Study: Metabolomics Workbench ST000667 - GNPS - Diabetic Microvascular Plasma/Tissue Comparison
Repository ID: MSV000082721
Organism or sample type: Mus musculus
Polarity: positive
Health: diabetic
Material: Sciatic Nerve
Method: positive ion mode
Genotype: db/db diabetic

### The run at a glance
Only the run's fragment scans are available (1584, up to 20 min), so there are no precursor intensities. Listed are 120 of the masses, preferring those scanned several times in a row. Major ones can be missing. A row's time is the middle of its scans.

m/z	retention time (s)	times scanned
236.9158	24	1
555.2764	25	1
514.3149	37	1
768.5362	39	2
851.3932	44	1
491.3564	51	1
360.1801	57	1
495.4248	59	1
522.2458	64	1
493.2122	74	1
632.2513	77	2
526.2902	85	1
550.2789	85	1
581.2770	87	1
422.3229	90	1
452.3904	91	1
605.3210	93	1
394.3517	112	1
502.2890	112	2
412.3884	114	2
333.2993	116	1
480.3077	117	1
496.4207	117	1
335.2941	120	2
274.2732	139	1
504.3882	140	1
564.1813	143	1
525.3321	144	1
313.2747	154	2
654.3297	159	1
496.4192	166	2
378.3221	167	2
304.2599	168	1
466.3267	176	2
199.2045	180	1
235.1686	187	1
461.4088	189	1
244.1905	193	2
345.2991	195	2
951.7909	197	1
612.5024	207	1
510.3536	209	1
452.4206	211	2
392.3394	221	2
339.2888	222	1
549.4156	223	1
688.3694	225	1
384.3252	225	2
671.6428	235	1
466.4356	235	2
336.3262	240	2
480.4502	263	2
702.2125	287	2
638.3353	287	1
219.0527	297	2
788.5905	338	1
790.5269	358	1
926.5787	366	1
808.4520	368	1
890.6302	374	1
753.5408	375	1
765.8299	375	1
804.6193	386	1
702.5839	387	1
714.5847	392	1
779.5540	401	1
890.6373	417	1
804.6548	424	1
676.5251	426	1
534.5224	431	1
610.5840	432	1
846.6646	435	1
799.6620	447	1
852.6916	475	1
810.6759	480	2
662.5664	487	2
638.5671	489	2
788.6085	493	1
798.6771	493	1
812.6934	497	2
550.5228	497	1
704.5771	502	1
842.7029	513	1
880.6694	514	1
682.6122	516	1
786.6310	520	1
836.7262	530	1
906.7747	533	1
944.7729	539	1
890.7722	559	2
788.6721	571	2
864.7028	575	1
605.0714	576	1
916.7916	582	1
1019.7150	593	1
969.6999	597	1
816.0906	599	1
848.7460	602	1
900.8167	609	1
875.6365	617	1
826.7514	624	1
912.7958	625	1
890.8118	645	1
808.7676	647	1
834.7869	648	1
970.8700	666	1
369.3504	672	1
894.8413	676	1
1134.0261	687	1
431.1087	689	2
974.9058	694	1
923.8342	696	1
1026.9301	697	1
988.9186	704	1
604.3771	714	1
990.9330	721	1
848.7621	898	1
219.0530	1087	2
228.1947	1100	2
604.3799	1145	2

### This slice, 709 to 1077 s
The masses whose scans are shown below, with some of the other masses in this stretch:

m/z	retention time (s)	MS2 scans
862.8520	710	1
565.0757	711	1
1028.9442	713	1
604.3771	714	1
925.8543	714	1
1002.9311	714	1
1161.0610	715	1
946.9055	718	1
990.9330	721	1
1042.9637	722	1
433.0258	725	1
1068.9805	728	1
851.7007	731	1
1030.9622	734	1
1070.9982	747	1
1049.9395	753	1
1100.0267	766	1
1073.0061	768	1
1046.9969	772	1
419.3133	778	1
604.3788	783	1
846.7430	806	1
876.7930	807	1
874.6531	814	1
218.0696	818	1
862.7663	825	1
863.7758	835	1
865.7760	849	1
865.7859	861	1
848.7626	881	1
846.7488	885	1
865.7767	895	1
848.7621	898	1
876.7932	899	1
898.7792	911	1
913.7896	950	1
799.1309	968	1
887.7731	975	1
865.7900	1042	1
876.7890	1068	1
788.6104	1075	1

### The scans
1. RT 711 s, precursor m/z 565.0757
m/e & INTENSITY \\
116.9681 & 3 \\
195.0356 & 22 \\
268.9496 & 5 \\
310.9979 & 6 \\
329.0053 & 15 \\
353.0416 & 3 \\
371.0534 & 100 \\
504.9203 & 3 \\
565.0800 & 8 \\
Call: Ranked ion formulas (unconfirmed): C16H27N2O16P2+ 0.09. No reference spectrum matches.

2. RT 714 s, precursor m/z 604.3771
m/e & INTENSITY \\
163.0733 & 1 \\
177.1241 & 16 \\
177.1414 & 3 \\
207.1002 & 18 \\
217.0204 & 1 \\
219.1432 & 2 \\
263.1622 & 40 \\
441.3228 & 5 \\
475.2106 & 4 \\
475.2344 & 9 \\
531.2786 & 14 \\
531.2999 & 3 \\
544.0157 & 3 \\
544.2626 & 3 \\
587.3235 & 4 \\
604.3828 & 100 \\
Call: Ranked ion formulas (unconfirmed): C32H55NNaO8+ 0.12. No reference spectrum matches.

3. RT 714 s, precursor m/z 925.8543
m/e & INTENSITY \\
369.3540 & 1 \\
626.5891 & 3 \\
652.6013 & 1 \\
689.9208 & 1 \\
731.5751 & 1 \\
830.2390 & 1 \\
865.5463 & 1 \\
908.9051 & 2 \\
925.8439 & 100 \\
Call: Ion formula C59H114NaO5+; adduct and structure open. This ion alone may not settle the call.

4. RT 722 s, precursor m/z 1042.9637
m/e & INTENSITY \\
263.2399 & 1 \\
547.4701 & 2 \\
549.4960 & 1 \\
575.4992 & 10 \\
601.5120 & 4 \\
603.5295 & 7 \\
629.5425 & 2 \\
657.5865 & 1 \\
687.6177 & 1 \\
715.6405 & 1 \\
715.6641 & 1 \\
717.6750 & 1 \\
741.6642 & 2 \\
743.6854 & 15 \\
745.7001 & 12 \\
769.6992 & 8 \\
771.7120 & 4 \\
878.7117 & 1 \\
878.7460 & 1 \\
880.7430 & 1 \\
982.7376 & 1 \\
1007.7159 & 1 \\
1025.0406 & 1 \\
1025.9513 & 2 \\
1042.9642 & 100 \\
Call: Neutral losses: NH3 to 1025.9513. Formula: undetermined. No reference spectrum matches. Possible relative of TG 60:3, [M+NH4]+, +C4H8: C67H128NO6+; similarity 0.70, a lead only.

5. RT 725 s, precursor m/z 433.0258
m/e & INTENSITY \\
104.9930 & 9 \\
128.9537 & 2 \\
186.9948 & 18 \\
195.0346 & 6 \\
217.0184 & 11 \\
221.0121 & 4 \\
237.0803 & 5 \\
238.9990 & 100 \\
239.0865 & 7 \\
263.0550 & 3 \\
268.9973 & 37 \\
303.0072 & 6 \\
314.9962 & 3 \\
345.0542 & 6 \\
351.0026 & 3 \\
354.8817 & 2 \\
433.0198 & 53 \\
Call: Ranked ion formulas (unconfirmed): C11H16N4NaO9P2+ 0.09. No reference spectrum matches.

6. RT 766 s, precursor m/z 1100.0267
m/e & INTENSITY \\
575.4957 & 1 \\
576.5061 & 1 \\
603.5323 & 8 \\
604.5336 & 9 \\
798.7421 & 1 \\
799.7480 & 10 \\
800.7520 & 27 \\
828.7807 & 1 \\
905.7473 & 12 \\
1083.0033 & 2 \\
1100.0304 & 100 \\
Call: Best ion formula, uncertain: C71H136NO6+. The selected precursor is its M+1 isotope peak. Estimated probability 0.87.

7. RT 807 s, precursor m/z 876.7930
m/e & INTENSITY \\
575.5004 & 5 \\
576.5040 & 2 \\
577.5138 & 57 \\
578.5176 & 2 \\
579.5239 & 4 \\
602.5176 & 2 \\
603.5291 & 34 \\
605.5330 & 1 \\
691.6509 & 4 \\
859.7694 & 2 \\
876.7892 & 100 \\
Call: Best ion formula, uncertain: C55H104NO6+. The selected precursor is its M+2 isotope peak.

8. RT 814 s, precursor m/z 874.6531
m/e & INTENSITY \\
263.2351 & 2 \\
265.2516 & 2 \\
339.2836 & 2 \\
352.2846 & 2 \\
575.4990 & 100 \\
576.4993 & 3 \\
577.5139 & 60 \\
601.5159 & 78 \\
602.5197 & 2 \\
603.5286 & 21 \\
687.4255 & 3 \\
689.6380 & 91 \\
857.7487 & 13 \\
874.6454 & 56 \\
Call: Best ion formula, uncertain: C48H93NO10P+. Estimated probability 0.69.
Peak assignments:
601.5159 = C39H69O4+
874.6454 = C48H93NO10P+ (precursor)

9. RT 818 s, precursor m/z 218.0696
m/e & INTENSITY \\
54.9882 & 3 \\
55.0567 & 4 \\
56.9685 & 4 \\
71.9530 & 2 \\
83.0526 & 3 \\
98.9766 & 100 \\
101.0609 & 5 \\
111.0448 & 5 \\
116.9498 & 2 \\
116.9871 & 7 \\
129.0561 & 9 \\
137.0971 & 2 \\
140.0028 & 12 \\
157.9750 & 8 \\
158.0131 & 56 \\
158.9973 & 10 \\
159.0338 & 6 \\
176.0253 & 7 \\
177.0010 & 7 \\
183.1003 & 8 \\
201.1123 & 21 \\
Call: Reads as calcium adduct ion (CaC7H16NO4+). Estimated probability 0.62.

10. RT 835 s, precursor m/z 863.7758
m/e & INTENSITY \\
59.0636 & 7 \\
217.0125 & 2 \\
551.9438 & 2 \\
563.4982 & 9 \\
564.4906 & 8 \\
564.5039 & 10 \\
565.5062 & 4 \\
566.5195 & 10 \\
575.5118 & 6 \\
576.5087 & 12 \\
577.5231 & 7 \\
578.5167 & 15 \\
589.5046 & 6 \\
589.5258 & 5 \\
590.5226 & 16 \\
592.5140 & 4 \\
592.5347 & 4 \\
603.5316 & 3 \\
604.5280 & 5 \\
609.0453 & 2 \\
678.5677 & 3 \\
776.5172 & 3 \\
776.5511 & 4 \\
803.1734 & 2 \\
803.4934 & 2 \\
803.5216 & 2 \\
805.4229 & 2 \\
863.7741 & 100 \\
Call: Formula: undetermined. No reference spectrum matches. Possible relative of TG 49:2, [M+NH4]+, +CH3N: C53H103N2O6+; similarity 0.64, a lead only.

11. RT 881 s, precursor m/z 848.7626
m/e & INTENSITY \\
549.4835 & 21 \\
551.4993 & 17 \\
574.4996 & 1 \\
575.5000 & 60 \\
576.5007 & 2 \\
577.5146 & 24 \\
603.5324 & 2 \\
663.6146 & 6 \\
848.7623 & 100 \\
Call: Best ion formula, uncertain: C53H100NO6+.

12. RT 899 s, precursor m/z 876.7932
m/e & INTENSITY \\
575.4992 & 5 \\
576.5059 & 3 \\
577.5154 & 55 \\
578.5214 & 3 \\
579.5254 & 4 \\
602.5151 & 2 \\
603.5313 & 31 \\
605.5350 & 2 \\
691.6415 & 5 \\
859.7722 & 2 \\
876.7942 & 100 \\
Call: Best ion formula, uncertain: C55H104NO6+. The selected precursor is its M+2 isotope peak.

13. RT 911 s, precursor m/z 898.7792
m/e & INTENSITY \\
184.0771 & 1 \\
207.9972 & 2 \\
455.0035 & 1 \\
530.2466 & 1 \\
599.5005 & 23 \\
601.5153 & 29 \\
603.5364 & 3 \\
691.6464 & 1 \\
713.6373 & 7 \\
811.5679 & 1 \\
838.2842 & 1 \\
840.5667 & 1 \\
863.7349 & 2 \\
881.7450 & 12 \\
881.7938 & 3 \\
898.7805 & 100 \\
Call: Ion formula C57H104NO6+; adduct and structure open.

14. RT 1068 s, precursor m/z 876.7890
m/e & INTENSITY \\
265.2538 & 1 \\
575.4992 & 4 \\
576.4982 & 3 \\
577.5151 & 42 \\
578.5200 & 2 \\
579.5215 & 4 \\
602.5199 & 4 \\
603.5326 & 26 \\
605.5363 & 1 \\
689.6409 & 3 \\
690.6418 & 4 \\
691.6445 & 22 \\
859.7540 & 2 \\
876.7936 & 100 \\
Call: Best ion formula, uncertain: C55H104NO6+. The selected precursor is its M+2 isotope peak. Estimated probability 0.64.

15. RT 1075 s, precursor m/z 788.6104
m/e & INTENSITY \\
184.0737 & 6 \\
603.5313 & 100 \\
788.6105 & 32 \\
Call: Best ion formula, uncertain: C44H87NO8P+. The call may need more than this one scan. Estimated probability 0.73.
Peak assignments:
184.0737 = C5H15NO4P+
603.5313 = C39H71O4+
788.6105 = C44H87NO8P+ (precursor)

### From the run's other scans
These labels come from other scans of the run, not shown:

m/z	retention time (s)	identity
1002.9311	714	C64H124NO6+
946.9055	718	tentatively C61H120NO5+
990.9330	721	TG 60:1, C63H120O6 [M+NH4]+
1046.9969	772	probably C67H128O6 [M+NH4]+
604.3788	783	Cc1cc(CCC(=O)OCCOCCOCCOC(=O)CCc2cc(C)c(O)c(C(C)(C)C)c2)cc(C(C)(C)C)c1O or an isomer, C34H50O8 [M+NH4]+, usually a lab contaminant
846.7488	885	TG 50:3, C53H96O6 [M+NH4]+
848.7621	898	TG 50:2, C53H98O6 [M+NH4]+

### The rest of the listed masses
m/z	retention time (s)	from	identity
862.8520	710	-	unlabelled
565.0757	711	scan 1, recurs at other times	unlabelled (perhaps background, or a peak's tail)
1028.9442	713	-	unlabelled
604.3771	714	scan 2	unlabelled
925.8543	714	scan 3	probably C59H114NaO5+
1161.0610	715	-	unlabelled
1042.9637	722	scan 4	unlabelled
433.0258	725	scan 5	unlabelled
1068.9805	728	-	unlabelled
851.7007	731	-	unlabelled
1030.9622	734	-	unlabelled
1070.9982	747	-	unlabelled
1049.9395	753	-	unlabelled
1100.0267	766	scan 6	perhaps an isotope peak of C71H136NO6+
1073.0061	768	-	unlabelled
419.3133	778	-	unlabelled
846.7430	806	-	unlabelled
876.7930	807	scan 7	perhaps an isotope peak of C55H104NO6+
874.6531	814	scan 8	tentatively C48H93NO10P+
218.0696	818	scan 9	probably a calcium adduct ion
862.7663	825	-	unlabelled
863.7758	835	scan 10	unlabelled
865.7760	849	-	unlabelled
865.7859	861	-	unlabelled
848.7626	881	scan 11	perhaps an isotope peak of C53H100NO6+
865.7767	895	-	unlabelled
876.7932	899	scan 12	perhaps an isotope peak of C55H104NO6+
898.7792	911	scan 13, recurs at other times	probably C57H104NO6+ (perhaps background, or a peak's tail)
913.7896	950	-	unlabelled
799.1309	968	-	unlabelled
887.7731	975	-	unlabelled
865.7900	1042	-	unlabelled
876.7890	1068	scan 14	perhaps an isotope peak of C55H104NO6+
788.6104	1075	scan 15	tentatively C44H87NO8P+